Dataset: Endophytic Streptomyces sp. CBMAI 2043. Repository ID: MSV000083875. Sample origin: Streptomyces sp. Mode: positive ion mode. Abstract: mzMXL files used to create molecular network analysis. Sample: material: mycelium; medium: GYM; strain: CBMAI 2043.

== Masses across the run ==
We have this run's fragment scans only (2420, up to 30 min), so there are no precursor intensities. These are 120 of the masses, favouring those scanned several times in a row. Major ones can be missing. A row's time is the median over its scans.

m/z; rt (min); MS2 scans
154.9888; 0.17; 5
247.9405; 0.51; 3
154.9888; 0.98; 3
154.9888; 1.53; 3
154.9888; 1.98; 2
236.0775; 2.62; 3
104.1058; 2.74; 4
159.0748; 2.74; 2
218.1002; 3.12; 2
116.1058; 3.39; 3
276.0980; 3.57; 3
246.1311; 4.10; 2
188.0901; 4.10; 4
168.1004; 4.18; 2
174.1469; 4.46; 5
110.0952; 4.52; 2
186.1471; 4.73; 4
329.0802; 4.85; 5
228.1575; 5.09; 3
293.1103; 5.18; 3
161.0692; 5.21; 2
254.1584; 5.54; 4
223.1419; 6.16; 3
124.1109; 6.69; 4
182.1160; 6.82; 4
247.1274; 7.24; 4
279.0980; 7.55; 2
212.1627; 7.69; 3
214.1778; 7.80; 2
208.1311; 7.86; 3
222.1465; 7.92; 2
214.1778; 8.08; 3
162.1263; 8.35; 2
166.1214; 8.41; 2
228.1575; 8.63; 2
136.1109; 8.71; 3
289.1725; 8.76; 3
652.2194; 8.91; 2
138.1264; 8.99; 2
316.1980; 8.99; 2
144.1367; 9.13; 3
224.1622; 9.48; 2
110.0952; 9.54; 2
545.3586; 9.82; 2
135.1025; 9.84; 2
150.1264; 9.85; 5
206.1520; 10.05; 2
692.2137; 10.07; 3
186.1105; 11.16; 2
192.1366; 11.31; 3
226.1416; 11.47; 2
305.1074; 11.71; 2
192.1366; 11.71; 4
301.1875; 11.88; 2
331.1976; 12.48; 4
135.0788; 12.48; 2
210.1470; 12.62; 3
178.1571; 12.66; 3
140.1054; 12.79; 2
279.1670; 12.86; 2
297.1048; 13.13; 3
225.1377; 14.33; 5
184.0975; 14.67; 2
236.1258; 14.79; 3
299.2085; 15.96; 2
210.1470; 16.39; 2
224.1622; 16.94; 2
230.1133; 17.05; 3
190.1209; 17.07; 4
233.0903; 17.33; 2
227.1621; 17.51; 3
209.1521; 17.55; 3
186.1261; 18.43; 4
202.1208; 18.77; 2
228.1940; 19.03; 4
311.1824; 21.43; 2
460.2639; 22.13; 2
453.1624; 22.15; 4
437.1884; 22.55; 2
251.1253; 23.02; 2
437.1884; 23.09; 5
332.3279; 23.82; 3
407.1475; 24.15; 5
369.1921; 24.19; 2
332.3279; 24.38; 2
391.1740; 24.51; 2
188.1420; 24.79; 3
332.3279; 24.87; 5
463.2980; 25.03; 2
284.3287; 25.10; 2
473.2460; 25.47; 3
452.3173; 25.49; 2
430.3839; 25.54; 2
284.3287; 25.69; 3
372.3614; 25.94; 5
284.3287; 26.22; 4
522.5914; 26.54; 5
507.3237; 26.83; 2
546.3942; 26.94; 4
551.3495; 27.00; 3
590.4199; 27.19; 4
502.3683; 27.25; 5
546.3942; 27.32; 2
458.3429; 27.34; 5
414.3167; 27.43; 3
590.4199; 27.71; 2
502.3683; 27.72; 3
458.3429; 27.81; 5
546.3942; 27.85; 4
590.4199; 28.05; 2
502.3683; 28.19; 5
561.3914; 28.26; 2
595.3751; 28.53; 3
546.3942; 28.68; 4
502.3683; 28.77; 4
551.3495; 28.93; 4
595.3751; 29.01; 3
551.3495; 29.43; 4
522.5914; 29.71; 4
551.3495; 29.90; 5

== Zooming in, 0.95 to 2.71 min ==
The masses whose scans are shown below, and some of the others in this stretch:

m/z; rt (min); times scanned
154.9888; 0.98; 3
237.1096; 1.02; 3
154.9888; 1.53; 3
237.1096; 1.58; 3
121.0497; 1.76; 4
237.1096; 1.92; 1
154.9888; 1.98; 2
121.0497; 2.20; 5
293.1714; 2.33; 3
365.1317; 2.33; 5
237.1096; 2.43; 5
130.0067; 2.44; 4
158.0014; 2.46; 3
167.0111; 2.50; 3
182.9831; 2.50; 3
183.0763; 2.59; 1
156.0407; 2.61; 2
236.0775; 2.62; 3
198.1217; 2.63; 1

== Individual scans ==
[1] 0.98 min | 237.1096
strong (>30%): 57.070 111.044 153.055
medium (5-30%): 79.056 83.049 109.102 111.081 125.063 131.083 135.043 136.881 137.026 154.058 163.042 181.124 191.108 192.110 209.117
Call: The ion is C13H17O4+.
Peak assignments: 57.070: C4H9+ | 83.049: C5H7O+ | 109.102: C8H13+ | 111.044: C6H7O2+ | 111.081: C7H11O+ | 135.043: C8H7O2+ | 153.055: C8H9O3+ loss of C5H8O | 209.117: C12H17O3+ loss of CO

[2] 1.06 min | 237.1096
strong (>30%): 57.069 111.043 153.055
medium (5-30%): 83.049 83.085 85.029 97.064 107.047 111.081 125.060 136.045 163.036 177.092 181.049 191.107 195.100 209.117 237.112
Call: The ion is C13H17O4+.
Peak assignments: 57.069: C4H9+ | 83.049: C5H7O+ | 83.085: C6H11+ | 85.029: C4H5O2+ | 97.064: C6H9O+ | 111.081: C7H11O+ | 125.060: C7H9O2+ | 153.055: C8H9O3+ loss of C5H8O | 181.049: C9H9O4+ loss of C4H8 | 191.107: C12H15O2+ loss of CH2O2 | 209.117: C12H17O3+ loss of CO | 237.112: C13H17O4+ precursor

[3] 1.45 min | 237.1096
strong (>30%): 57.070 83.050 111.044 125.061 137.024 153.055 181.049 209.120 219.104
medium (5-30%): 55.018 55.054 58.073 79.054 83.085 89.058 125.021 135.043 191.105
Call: The ion is C13H17O4+.
Peak assignments: 55.018: C3H3O+ | 55.054: C4H7+ | 57.070: C4H9+ | 79.054: C6H7+ | 83.050: C5H7O+ | 83.085: C6H11+ | 111.044: C6H7O2+ | 137.024: C7H5O3+ | 153.055: C8H9O3+ loss of C5H8O | 181.049: C9H9O4+ loss of C4H8

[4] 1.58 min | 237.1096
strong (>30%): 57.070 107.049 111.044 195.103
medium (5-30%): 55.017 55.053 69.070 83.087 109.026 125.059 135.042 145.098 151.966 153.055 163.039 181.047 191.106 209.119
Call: The ion is C13H17O4+.
Peak assignments: 55.017: C3H3O+ | 55.053: C4H7+ | 57.070: C4H9+ | 69.070: C5H9+ | 107.049: C7H7O+ | 111.044: C6H7O2+ | 125.059: C7H9O2+ | 153.055: C8H9O3+ loss of C5H8O | 163.039: C9H7O3+ loss of C4H10O

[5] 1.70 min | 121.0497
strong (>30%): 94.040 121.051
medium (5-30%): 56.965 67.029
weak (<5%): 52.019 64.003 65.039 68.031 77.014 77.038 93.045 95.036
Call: The ion is C5H5N4+.
Peak assignments: 52.019: C3H2N+ loss of C2H3N3 | 67.029: C3H3N2+ loss of C2H2N2 | 94.040: C4H4N3+ loss of HCN | 121.051: C5H5N4+ precursor

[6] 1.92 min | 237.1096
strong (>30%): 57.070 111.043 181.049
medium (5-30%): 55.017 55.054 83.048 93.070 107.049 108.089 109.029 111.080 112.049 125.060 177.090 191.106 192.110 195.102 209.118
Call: The ion is C13H17O4+.
Peak assignments: 55.054: C4H7+ | 57.070: C4H9+ | 83.048: C5H7O+ | 93.070: C7H9+ | 107.049: C7H7O+ | 109.029: C6H5O2+ | 111.043: C6H7O2+ | 111.080: C7H11O+ | 125.060: C7H9O2+ | 177.090: C11H13O2+ loss of C2H4O2 | 181.049: C9H9O4+ loss of C4H8 | 195.102: C11H15O3+ loss of C2H2O | 209.118: C12H17O3+ loss of CO

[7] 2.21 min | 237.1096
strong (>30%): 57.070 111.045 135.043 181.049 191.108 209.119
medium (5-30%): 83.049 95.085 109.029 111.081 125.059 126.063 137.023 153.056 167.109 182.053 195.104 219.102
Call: The ion is C13H17O4+.
Peak assignments: 57.070: C4H9+ | 83.049: C5H7O+ | 109.029: C6H5O2+ | 111.045: C6H7O2+ | 111.081: C7H11O+ | 125.059: C7H9O2+ | 135.043: C8H7O2+ | 137.023: C7H5O3+ | 219.102: C13H15O3+ loss of H2O

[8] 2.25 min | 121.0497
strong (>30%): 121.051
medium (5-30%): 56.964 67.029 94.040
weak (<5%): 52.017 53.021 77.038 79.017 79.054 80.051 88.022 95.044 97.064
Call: [M+H]+ of C5H4N4, probably Purine, c1ncc2nc[nH]c2n1.
Peak assignments: 52.017: C3H2N+ loss of C2H3N3 | 67.029: C3H3N2+ loss of C2H2N2 | 94.040: C4H4N3+ loss of HCN | 121.051: C5H5N4+ precursor
Possible structures for C5H4N4 [M+H]+ (probability): Purine, c1ncc2nc[nH]c2n1: 0.70 | 2,4,7,8-tetrazabicyclo[4.2.1]nona-1(8),2,4,6(9)-tetraene, C1=NC=Nc2cc1[nH]n2: 0.03 | other: 0.27

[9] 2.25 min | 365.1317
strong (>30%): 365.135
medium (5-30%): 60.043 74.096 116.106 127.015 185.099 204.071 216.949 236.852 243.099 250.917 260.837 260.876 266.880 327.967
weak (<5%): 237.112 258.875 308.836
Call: Ion formula probably C20H22NaO5+. A better scan would help confirm this.

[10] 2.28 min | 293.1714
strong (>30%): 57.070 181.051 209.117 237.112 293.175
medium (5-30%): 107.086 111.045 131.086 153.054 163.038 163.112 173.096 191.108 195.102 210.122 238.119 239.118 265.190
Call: Mass differences fit C4H8 to 237.112. Ranked ion formulas (unconfirmed): C17H25O4+, score 0.56. The first would be C17H24O4 as [M+H]+. Assuming C17H25O4+: assigned ions: 237.112 C13H17O4+, 209.117 C12H17O3+, 195.102 C11H15O3+, 191.108 C12H15O2+, 181.051 C9H9O4+, 173.096 C12H13O+, 163.112 C11H15O+, 163.038 C9H7O3+, 153.054 C8H9O3+, 131.086 C10H11+, 111.045 C6H7O2+, 107.086 C8H11+, 57.070 C4H9+. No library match.

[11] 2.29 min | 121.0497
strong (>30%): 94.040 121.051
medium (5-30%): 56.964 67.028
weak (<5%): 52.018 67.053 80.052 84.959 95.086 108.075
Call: [M+H]+ of C5H4N4, probably Purine, c1ncc2nc[nH]c2n1.
Peak assignments: 52.018: C3H2N+ loss of C2H3N3 | 67.028: C3H3N2+ loss of C2H2N2 | 94.040: C4H4N3+ loss of HCN | 121.051: C5H5N4+ precursor
Possible structures for C5H4N4 [M+H]+ (probability): Purine, c1ncc2nc[nH]c2n1: 0.70 | 2,4,7,8-tetrazabicyclo[4.2.1]nona-1(8),2,4,6(9)-tetraene, C1=NC=Nc2cc1[nH]n2: 0.03 | other: 0.27

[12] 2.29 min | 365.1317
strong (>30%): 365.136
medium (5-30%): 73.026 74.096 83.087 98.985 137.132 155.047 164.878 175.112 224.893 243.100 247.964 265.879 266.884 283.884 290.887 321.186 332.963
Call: Ion formula probably C20H22NaO5+. A better scan would help confirm this.

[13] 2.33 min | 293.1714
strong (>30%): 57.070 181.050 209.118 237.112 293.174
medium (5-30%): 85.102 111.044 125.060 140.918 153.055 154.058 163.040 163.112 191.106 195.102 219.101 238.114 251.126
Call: Mass differences fit C3H6 to 251.126, C4H8 to 237.112. Ranked ion formulas (unconfirmed): C17H25O4+, score 0.77. The first would be C17H24O4 as [M+H]+. Assuming C17H25O4+: fragments: 237.112 C13H17O4+, 219.101 C13H15O3+, 209.118 C12H17O3+, 195.102 C11H15O3+, 191.106 C12H15O2+, 181.050 C9H9O4+, 163.112 C11H15O+, 163.040 C9H7O3+, 153.055 C8H9O3+, 125.060 C7H9O2+, 111.044 C6H7O2+, 85.102 C6H13+, 57.070 C4H9+. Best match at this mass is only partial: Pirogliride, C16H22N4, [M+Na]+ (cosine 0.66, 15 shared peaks).

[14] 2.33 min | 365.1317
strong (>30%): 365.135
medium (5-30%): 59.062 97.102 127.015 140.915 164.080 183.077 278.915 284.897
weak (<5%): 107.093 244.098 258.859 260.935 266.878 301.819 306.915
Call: Ion formula probably C20H22NaO5+. A better scan would help confirm this.

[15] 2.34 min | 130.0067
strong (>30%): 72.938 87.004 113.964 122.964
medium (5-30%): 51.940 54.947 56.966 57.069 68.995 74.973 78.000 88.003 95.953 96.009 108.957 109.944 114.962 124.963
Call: Probably not a sample metabolite as such: iron adduct ion, FeC4H10O+.

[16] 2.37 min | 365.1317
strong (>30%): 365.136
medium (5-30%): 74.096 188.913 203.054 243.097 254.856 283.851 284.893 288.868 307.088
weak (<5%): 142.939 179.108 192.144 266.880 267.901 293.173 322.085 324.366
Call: Ion formula probably C20H22NaO5+. A better scan would help confirm this.

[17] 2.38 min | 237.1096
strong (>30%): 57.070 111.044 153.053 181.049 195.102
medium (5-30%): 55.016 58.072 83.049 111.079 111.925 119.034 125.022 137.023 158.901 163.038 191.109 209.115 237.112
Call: The ion is C13H17O4+.
Peak assignments: 57.070: C4H9+ | 83.049: C5H7O+ | 111.044: C6H7O2+ | 119.034: C4H7O4+ | 137.023: C7H5O3+ | 163.038: C9H7O3+ loss of C4H10O | 181.049: C9H9O4+ loss of C4H8 | 195.102: C11H15O3+ loss of C2H2O | 237.112: C13H17O4+ precursor

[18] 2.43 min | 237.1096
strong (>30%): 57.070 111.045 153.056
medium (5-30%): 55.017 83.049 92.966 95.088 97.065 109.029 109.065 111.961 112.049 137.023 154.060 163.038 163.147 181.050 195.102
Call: The ion is C13H17O4+.
Peak assignments: 55.017: C3H3O+ | 57.070: C4H9+ | 83.049: C5H7O+ | 97.065: C6H9O+ | 109.029: C6H5O2+ | 109.065: C7H9O+ | 111.045: C6H7O2+ | 137.023: C7H5O3+ | 163.038: C9H7O3+ loss of C4H10O | 181.050: C9H9O4+ loss of C4H8 | 195.102: C11H15O3+ loss of C2H2O

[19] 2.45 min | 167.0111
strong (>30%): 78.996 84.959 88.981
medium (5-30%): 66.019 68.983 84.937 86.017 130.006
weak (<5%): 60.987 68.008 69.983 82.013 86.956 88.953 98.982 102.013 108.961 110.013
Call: Reads as inorganic or metal-containing ion.

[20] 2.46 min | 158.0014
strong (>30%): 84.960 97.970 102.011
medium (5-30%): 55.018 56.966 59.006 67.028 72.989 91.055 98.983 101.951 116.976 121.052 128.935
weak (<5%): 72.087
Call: By mass alone: 55.018 C3H3O+. Formula: undetermined. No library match.

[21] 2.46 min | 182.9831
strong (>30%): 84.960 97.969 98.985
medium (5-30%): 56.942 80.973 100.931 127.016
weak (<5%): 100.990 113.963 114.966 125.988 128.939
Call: Reads as inorganic or metal-containing ion.

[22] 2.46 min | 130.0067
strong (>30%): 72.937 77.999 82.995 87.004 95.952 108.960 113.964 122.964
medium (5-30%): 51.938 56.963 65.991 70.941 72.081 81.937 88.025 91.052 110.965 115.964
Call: Probably not a sample metabolite as such: iron adduct ion, FeC4H10O+.

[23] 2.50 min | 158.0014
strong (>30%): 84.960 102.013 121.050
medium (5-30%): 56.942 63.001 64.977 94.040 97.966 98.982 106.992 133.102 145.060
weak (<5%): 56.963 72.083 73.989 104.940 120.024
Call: By mass alone: 94.040 C4H4N3+. Formula: undetermined. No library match.

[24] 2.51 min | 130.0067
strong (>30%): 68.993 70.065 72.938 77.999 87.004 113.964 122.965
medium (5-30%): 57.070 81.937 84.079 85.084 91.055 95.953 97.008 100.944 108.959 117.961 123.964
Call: Probably not a sample metabolite as such: iron adduct ion, FeC4H10O+.

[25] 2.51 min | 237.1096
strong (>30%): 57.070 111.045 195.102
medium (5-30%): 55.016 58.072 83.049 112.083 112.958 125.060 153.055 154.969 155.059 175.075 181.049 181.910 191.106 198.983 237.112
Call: The ion is C13H17O4+.
Peak assignments: 57.070: C4H9+ | 83.049: C5H7O+ | 111.045: C6H7O2+ | 125.060: C7H9O2+ | 153.055: C8H9O3+ loss of C5H8O | 175.075: C11H11O2+ loss of C2H6O2 | 181.049: C9H9O4+ loss of C4H8 | 195.102: C11H15O3+ loss of C2H2O | 237.112: C13H17O4+ precursor

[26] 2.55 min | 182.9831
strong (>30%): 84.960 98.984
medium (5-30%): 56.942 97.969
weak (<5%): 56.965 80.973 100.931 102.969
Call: Reads as inorganic or metal-containing ion.

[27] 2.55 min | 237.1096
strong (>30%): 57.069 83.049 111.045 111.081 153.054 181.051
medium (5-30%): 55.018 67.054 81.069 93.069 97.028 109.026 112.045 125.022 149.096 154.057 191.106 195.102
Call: The ion is C13H17O4+.
Peak assignments: 55.018: C3H3O+ | 57.069: C4H9+ | 67.054: C5H7+ | 83.049: C5H7O+ | 97.028: C5H5O2+ | 111.045: C6H7O2+ | 111.081: C7H11O+ | 149.096: C10H13O+ loss of C3H4O3 | 153.054: C8H9O3+ loss of C5H8O | 195.102: C11H15O3+ loss of C2H2O

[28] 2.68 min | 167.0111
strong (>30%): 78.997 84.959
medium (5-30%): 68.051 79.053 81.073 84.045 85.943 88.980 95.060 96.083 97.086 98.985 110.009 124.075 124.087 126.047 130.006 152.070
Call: Reads as inorganic or metal-containing ion. A better scan would help confirm this.

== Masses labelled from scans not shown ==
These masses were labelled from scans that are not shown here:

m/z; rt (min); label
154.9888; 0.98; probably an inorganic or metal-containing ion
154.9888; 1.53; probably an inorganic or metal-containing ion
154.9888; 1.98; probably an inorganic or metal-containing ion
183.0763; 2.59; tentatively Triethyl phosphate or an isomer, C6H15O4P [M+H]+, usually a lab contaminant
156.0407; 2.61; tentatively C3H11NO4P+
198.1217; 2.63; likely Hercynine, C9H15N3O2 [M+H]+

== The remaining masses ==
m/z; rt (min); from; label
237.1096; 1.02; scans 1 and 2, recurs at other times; C13H17O4+ (perhaps background, or a peak's tail)
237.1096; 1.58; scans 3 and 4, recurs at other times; C13H17O4+ (perhaps background, or a peak's tail)
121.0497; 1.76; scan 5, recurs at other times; C5H5N4+ (perhaps background, or a peak's tail)
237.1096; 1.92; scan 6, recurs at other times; C13H17O4+ (perhaps background, or a peak's tail)
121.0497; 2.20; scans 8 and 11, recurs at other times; likely Purine, C5H4N4 [M+H]+ (perhaps background, or a peak's tail)
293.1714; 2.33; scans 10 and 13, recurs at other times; no label (perhaps background, or a peak's tail)
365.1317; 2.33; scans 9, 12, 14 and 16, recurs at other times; tentatively C20H22NaO5+ (perhaps background, or a peak's tail)
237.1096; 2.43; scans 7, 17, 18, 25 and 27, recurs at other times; C13H17O4+ (perhaps background, or a peak's tail)
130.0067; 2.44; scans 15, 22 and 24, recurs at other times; probably an iron adduct ion (perhaps background, or a peak's tail)
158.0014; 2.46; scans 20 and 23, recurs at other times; no label (perhaps background, or a peak's tail)
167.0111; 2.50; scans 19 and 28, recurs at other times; probably an inorganic or metal-containing ion (perhaps background, or a peak's tail)
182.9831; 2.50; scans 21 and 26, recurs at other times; probably an inorganic or metal-containing ion (perhaps background, or a peak's tail)
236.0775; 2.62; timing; probably [M+K]+ of the molecule that gives 198.1217 (likely Hercynine)

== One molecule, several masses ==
- At 2.63 min, 2 masses probably come from one molecule, likely Hercynine (C9H15N3O2): 198.1217 [M+H]+ and 236.0775 [M+K]+.